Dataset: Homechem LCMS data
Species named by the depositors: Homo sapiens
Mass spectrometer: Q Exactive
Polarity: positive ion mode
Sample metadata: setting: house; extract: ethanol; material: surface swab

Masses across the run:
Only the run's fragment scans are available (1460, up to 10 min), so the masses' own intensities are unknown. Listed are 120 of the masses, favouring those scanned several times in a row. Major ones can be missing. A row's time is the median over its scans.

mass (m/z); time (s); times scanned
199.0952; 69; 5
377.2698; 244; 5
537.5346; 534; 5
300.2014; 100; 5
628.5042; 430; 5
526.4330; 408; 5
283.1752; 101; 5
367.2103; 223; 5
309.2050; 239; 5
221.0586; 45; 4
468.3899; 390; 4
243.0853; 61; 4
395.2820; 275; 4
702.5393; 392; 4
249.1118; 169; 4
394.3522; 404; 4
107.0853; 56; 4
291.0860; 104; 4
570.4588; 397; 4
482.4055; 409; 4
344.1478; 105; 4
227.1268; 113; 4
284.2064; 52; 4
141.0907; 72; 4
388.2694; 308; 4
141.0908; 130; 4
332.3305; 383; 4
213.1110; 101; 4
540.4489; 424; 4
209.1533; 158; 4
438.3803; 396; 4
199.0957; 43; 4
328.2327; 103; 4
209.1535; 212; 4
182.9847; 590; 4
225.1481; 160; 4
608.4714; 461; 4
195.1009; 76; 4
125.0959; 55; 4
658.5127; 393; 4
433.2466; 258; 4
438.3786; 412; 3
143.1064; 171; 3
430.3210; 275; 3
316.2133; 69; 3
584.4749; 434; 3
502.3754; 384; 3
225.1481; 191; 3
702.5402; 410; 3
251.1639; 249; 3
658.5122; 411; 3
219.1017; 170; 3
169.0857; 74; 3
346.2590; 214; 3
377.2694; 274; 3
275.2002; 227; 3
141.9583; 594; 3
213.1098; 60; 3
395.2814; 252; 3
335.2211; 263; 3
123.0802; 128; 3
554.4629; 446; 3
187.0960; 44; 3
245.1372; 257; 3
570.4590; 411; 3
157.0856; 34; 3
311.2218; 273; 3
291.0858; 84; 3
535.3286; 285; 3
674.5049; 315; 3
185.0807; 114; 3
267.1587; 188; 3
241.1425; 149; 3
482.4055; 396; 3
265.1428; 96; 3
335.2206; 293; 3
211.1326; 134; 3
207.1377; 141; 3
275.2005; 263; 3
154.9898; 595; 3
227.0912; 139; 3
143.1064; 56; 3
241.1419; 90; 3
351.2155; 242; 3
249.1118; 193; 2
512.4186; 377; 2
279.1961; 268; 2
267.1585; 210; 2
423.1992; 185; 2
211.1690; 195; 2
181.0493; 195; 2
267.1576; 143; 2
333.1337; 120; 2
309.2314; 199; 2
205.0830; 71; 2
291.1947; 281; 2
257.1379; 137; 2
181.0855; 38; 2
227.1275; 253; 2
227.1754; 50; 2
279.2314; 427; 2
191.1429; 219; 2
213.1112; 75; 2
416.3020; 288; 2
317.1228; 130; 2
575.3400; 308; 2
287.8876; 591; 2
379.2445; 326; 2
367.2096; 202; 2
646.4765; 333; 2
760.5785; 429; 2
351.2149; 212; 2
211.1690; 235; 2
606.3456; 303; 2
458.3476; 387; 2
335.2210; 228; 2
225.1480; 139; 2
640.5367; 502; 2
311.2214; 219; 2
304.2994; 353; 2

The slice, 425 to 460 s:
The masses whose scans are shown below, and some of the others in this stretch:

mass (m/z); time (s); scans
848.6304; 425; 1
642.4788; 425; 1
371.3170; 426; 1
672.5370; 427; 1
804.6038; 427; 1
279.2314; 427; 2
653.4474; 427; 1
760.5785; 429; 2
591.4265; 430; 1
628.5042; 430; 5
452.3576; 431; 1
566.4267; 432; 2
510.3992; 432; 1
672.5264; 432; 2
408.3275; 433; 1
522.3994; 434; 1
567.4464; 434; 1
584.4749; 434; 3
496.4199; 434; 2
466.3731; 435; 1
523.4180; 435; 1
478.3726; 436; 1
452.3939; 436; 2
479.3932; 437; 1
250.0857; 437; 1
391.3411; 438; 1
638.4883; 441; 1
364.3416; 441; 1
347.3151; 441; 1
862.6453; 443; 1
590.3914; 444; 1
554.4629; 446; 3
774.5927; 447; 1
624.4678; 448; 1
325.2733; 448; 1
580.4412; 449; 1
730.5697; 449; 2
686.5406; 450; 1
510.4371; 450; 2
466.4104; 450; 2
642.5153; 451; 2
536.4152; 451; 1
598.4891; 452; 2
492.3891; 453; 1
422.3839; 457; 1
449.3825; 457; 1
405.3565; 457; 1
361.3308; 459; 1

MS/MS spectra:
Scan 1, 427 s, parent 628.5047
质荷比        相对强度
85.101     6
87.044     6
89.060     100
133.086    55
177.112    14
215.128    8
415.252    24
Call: Low-mass fragments fit 133.086 C6H13O3+, 89.060 C4H9O2+, 87.044 C4H7O2+, 85.101 C6H13+. Commonly read as 133.086 (polyethylene glycol unit), 89.060 (polyethylene glycol unit), though other structures fit. Formula: undetermined. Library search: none.

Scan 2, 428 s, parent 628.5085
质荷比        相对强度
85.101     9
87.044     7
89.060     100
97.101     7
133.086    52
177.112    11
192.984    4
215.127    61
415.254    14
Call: Low-mass fragments fit 133.086 C6H13O3+, 97.101 C7H13+, 89.060 C4H9O2+, 87.044 C4H7O2+, 85.101 C6H13+. Commonly read as 133.086 (polyethylene glycol unit), 89.060 (polyethylene glycol unit), though other structures fit. Formula: undetermined. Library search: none.

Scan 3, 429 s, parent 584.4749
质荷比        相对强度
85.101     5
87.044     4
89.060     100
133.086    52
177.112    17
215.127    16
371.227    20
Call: Tentatively CCCCCCCCCCCCCCOCCOCCOCCOCCOCCOCCOCCOCCO or a related isomer (C30H62O9, [M+NH4]+). Likely class: Organooxygen compounds.
Fragment ions:
  85.101 = C6H13+
  89.060 = C4H9O2+
  133.086 = C6H13O3+
  177.112 = C8H17O4+
  215.127 = C11H19O4+
  371.227 = C16H35O9+

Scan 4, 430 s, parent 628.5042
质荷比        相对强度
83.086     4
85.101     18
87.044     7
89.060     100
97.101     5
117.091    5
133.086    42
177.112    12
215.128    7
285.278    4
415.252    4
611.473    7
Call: Low-mass fragments fit 133.086 C6H13O3+, 117.091 C6H13O2+, 89.060 C4H9O2+, 87.044 C4H7O2+, 85.101 C6H13+. Commonly read as 133.086 (polyethylene glycol unit), 89.060 (polyethylene glycol unit), though other structures fit. Formula: undetermined. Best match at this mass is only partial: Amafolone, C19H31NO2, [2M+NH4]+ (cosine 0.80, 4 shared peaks).

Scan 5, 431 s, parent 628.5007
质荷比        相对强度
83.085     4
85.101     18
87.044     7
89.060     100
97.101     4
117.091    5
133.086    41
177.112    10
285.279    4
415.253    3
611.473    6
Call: Tentatively CCCCCCCCCCCCCCOCCOCCOCCOCCOCCOCCOCCOCCOCCO or a related isomer (C32H66O10, [M+NH4]+). Likely class: Organooxygen compounds.
Fragment ions:
  83.085 = C6H11+
  85.101 = C6H13+
  87.044 = C4H7O2+
  89.060 = C4H9O2+
  117.091 = C6H13O2+
  133.086 = C6H13O3+
  177.112 = C8H17O4+
  611.473 = C32H67O10+ (NH3 lost)

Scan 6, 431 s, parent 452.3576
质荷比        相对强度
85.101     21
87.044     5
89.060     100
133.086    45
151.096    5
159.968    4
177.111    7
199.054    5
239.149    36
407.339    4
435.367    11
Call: Ion C23H50NO7+, likely [M+NH4]+ of C23H46O7; structure open. Likely class: Carboxylic acids and derivatives.
Fragment ions:
  85.101 = C6H13+
  87.044 = C4H7O2+
  89.060 = C4H9O2+
  133.086 = C6H13O3+
  151.096 = C6H15O4+
  177.111 = C8H17O4+
  239.149 = C10H23O6+
Candidates for C23H46O7 [M+NH4]+, with the chance of each:
  C=CCCCCCCCCCOCCOCCOCCOCCOCCOCCO, p=8%
  CCCCCCCCCCCCOCCOCCOCCOCCOCCOC=O (in silico), p=8%
  not listed, p=84%

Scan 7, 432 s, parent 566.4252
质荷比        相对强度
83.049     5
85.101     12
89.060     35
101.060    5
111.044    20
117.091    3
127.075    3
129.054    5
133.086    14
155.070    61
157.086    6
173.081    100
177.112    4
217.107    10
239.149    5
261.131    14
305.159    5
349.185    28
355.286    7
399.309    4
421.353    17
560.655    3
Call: Best ion formula, uncertain: C29H60NO9+. This ion alone may not settle the call.
Fragment ions:
  83.049 = C5H7O+
  85.101 = C6H13+
  89.060 = C4H9O2+
  101.060 = C5H9O2+
  111.044 = C6H7O2+
  129.054 = C6H9O3+
  133.086 = C6H13O3+
  155.070 = C8H11O3+
  157.086 = C8H13O3+
  173.081 = C8H13O4+
  217.107 = C10H17O5+
  239.149 = C10H23O6+
  305.159 = C14H25O7+
  421.353 = C23H49O6+

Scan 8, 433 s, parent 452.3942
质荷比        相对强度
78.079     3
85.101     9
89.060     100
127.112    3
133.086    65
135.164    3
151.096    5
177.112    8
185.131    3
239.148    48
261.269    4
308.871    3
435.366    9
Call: [M+NH4]+ of C24H50O6; probably CCCCCCCCCCCCCCOCCOCCOCCOCCOCCO or a near isomer. Likely class: Organooxygen compounds.
Fragment ions:
  85.101 = C6H13+
  151.096 = C6H15O4+
  239.148 = C10H23O6+
  435.366 = C24H51O6+ (NH3 lost)

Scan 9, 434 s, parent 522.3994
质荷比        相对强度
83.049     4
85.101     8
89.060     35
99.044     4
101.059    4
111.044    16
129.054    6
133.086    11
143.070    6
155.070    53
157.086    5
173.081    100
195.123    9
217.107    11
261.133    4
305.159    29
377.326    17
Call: Formula candidates: C27H56NO8+ 0.72. If right, neutral C27H52O8, [M+NH4]+. Under C27H56NO8+: peaks explained: 377.326 C21H45O5+, 261.133 C12H21O6+, 217.107 C10H17O5+, 195.123 C8H19O5+, 173.081 C8H13O4+, 157.086 C8H13O3+, 155.070 C8H11O3+, 143.070 C7H11O3+, 129.054 C6H9O3+, 111.044 C6H7O2+, 101.059 C5H9O2+, 85.101 C6H13+, 83.049 C5H7O+. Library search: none.

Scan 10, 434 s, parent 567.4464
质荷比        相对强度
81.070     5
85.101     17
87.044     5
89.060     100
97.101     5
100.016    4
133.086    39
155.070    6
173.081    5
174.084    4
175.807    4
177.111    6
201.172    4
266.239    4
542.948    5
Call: Appears at about the same time as scan 3, and the two masses fit one molecule, C30H62O9, as [M+NH4]+ there and [M+H]+ here. That would make the ion C30H63O9+.
Fragment ions:
  81.070 = C6H9+
  85.101 = C6H13+
  87.044 = C4H7O2+
  89.060 = C4H9O2+
  97.101 = C7H13+
  133.086 = C6H13O3+
  155.070 = C8H11O3+
  173.081 = C8H13O4+
  177.111 = C8H17O4+
Candidates for C30H62O9 [M+H]+, with the chance of each:
  CCCCCCCCCCCCCCOCCOCCOCCOCCOCCOCCOCCOCCO, p=48%
  not listed, p=52%

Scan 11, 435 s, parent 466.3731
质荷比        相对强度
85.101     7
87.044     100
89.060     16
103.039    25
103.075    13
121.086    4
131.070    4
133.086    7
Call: Ion C24H52NO7+, likely [M+NH4]+ of C24H48O7; structure open. Likely class: Carboxylic acids and derivatives.
Fragment ions:
  85.101 = C6H13+
  87.044 = C4H7O2+
  103.039 = C4H7O3+
  103.075 = C5H11O2+
  121.086 = C5H13O3+
  131.070 = C6H11O3+

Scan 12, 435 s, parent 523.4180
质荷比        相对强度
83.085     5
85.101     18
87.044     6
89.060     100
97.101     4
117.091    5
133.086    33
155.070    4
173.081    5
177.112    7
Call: Ion formula C28H59O8+; adduct and structure open. Likely class: Organooxygen compounds.
Fragment ions:
  83.085 = C6H11+
  85.101 = C6H13+
  87.044 = C4H7O2+
  117.091 = C6H13O2+
  155.070 = C8H11O3+
  173.081 = C8H13O4+

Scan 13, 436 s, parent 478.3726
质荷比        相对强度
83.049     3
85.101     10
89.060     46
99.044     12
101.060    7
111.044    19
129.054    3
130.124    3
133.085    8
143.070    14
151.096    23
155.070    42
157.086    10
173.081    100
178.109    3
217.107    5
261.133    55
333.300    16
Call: Best ion formula, uncertain: C25H52NO7+. Likely class: Carboxylic acids and derivatives.
Fragment ions:
  85.101 = C6H13+
  99.044 = C5H7O2+
  101.060 = C5H9O2+
  111.044 = C6H7O2+
  143.070 = C7H11O3+
  151.096 = C6H15O4+
  155.070 = C8H11O3+
  157.086 = C8H13O3+
  173.081 = C8H13O4+
  217.107 = C10H17O5+
  261.133 = C12H21O6+
  333.300 = C19H41O4+

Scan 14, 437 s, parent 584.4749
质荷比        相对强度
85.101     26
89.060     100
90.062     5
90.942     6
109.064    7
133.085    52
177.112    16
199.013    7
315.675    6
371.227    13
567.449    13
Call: Mass differences fit NH3 to 567.449. Low-mass fragments fit 133.085 C6H13O3+, 89.060 C4H9O2+, 85.101 C6H13+. Commonly read as 133.085 (polyethylene glycol unit), 89.060 (polyethylene glycol unit), though other structures fit. Formula: undetermined. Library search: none.

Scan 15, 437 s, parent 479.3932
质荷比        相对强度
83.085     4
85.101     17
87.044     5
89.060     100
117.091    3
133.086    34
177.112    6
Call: Ion formula C26H55O7+; adduct and structure open. Likely class: Organooxygen compounds.
Fragment ions:
  83.085 = C6H11+
  85.101 = C6H13+
  87.044 = C4H7O2+

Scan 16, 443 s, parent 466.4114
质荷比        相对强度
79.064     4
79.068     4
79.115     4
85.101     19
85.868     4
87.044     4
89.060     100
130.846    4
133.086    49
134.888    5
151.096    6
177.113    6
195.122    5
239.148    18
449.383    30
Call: Tentatively CCCCCCCCCCCCCCCOCCOCCOCCOCCOCCO or a related isomer (C25H52O6, [M+NH4]+). Likely class: Organooxygen compounds.
Fragment ions:
  85.101 = C6H13+
  151.096 = C6H15O4+
  195.122 = C8H19O5+
  239.148 = C10H23O6+
  449.383 = C25H53O6+ (NH3 lost)

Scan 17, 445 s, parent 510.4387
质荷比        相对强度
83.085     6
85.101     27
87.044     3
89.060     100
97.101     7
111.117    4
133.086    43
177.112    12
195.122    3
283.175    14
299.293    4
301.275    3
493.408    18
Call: Low-mass fragments fit 133.086 C6H13O3+, 97.101 C7H13+, 89.060 C4H9O2+, 85.101 C6H13+, 83.085 C6H11+. Commonly read as 133.086 (polyethylene glycol unit), 89.060 (polyethylene glycol unit), though other structures fit. Formula: undetermined. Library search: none.

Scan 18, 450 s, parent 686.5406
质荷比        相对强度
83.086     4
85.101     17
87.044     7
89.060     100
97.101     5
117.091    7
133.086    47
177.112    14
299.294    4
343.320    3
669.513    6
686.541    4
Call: Tentatively CCCCCCCCCCCCCCCOCCOCCOCCOCCOCCOCCOCCOCCOCCOCCO or a related isomer (C35H72O11, [M+NH4]+). Likely class: Organooxygen compounds.
Fragment ions:
  83.086 = C6H11+
  85.101 = C6H13+
  87.044 = C4H7O2+
  89.060 = C4H9O2+
  97.101 = C7H13+
  117.091 = C6H13O2+
  133.086 = C6H13O3+
  177.112 = C8H17O4+
  299.294 = C19H39O2+
  669.513 = C35H73O11+ (NH3 lost)
  686.541 = C35H76NO11+ precursor

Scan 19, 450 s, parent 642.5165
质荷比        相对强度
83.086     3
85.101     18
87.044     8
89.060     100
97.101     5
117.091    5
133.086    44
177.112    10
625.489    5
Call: Tentatively CCCCCCCCCCCCCCCOCCOCCOCCOCCOCCOCCOCCOCCOCCO or a related isomer (C33H68O10, [M+NH4]+). Likely class: Organooxygen compounds.
Fragment ions:
  85.101 = C6H13+
  87.044 = C4H7O2+
  89.060 = C4H9O2+
  97.101 = C7H13+
  117.091 = C6H13O2+
  133.086 = C6H13O3+
  177.112 = C8H17O4+
  625.489 = C33H69O10+ (NH3 lost)

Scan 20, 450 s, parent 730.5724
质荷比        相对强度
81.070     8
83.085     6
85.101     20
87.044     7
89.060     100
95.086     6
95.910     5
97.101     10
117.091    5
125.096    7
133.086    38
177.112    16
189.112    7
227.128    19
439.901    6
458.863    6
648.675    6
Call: Low-mass fragments fit 133.086 C6H13O3+, 125.096 C8H13O+, 117.091 C6H13O2+, 97.101 C7H13+, 95.086 C7H11+, 89.060 C4H9O2+, 87.044 C4H7O2+, 85.101 C6H13+, 83.085 C6H11+, 81.070 C6H9+. Commonly read as 133.086 (polyethylene glycol unit), 89.060 (polyethylene glycol unit), though other structures fit. Formula: undetermined. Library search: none.

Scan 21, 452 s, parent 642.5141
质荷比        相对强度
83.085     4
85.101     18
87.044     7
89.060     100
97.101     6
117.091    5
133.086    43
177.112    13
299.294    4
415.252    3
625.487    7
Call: Tentatively CCCCCCCCCCCCCCCOCCOCCOCCOCCOCCOCCOCCOCCOCCO or a related isomer (C33H68O10, [M+NH4]+). Likely class: Organooxygen compounds.
Fragment ions:
  83.085 = C6H11+
  85.101 = C6H13+
  87.044 = C4H7O2+
  89.060 = C4H9O2+
  97.101 = C7H13+
  117.091 = C6H13O2+
  133.086 = C6H13O3+
  177.112 = C8H17O4+
  299.294 = C19H39O2+
  625.487 = C33H69O10+ (NH3 lost)

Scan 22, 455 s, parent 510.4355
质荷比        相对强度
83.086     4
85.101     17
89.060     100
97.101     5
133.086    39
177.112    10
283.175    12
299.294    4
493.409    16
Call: Tentatively CCCCCCCCCCCCCCCOCCOCCOCCOCCOCCOCCO or a related isomer (C27H56O7, [M+NH4]+). Likely class: Organooxygen compounds.
Fragment ions:
  85.101 = C6H13+
  97.101 = C7H13+
  283.175 = C12H27O7+
  493.409 = C27H57O7+ (NH3 lost)

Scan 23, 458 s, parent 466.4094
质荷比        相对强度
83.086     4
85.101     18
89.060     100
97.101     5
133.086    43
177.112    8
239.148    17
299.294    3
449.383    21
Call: Tentatively CCCCCCCCCCCCCCCOCCOCCOCCOCCOCCO or a related isomer (C25H52O6, [M+NH4]+). Likely class: Organooxygen compounds.
Fragment ions:
  85.101 = C6H13+
  97.101 = C7H13+
  239.148 = C10H23O6+
  449.383 = C25H53O6+ (NH3 lost)

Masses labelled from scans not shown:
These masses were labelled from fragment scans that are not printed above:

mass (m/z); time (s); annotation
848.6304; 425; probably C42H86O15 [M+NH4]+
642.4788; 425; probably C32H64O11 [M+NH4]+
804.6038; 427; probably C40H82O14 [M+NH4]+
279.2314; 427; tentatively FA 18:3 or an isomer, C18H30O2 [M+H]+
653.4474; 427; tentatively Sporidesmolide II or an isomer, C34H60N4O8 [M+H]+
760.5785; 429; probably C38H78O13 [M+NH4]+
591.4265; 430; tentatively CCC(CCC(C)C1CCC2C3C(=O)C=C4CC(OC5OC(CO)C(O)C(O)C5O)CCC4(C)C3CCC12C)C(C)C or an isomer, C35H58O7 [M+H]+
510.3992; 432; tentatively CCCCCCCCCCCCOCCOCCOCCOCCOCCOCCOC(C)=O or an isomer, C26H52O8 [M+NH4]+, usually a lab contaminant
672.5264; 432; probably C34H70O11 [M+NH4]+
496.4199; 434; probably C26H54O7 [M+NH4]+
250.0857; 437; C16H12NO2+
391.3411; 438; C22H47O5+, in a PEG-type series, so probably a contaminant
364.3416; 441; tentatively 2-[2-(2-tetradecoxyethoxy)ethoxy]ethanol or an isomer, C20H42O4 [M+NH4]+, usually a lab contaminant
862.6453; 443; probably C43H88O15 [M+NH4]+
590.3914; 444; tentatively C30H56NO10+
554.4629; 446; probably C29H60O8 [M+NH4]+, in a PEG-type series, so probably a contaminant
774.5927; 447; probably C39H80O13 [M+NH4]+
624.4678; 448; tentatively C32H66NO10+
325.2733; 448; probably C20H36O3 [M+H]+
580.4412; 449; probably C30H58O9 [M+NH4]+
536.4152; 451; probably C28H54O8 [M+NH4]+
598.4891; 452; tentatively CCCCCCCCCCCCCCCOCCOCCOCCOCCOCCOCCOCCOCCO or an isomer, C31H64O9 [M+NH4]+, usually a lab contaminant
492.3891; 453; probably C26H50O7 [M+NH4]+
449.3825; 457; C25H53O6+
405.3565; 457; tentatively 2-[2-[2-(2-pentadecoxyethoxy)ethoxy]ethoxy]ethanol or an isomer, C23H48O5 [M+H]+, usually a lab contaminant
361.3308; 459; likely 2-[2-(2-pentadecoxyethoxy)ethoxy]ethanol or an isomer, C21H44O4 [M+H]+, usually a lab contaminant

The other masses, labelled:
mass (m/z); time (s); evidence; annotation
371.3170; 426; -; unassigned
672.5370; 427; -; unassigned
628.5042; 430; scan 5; tentatively CCCCCCCCCCCCCCOCCOCCOCCOCCOCCOCCOCCOCCOCCO or an isomer, C32H66O10 [M+NH4]+, usually a lab contaminant
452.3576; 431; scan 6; probably C23H46O7 [M+NH4]+
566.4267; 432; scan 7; tentatively C29H60NO9+
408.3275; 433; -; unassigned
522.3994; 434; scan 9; unassigned
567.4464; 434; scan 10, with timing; probably [M+H]+ of the molecule that gives 584.4749 (tentatively CCCCCCCCCCCCCCOCCOCCOCCOCCOCCOCCOCCOCCO or an isomer), usually a lab contaminant
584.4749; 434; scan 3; tentatively CCCCCCCCCCCCCCOCCOCCOCCOCCOCCOCCOCCOCCO or an isomer, C30H62O9 [M+NH4]+, usually a lab contaminant
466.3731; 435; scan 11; probably C24H48O7 [M+NH4]+
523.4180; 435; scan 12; C28H59O8+, in a PEG-type series, so probably a contaminant
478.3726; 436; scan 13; tentatively C25H52NO7+
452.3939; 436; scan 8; likely CCCCCCCCCCCCCCOCCOCCOCCOCCOCCO or an isomer, C24H50O6 [M+NH4]+, usually a lab contaminant
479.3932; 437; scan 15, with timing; probably [M+H]+ of the molecule that gives 496.4199 (C26H54O7)
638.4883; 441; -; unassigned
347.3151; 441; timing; probably [M+H]+ of the molecule that gives 364.3416 (tentatively 2-[2-(2-tetradecoxyethoxy)ethoxy]ethanol or an isomer), usually a lab contaminant
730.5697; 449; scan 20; unassigned
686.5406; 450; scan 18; tentatively CCCCCCCCCCCCCCCOCCOCCOCCOCCOCCOCCOCCOCCOCCOCCO or an isomer, C35H72O11 [M+NH4]+, usually a lab contaminant
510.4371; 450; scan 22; tentatively CCCCCCCCCCCCCCCOCCOCCOCCOCCOCCOCCO or an isomer, C27H56O7 [M+NH4]+, usually a lab contaminant
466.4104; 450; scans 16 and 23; tentatively CCCCCCCCCCCCCCCOCCOCCOCCOCCOCCO or an isomer, C25H52O6 [M+NH4]+, usually a lab contaminant
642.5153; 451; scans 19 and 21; tentatively CCCCCCCCCCCCCCCOCCOCCOCCOCCOCCOCCOCCOCCOCCO or an isomer, C33H68O10 [M+NH4]+, usually a lab contaminant
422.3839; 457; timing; probably [M+NH4]+ of the molecule that gives 405.3565 (C23H48O5), usually a lab contaminant

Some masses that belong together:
- At 434 s, 2 masses probably come from one molecule, tentatively CCCCCCCCCCCCCCOCCOCCOCCOCCOCCOCCOCCOCCO or an isomer (C30H62O9), usually a lab contaminant: 584.4749 [M+NH4]+ and 567.4464 [M+H]+.
- At 434 s, 2 masses probably come from one molecule, C26H54O7: 496.4199 [M+NH4]+ and 479.3932 [M+H]+.
- At 441 s, 2 masses probably come from one molecule, tentatively 2-[2-(2-tetradecoxyethoxy)ethoxy]ethanol or an isomer (C20H42O4), usually a lab contaminant: 364.3416 [M+NH4]+ and 347.3151 [M+H]+.
- At 457 s, 2 masses probably come from one molecule, tentatively 2-[2-[2-(2-pentadecoxyethoxy)ethoxy]ethoxy]ethanol or an isomer (C23H48O5), usually a lab contaminant: 405.3565 [M+H]+ and 422.3839 [M+NH4]+.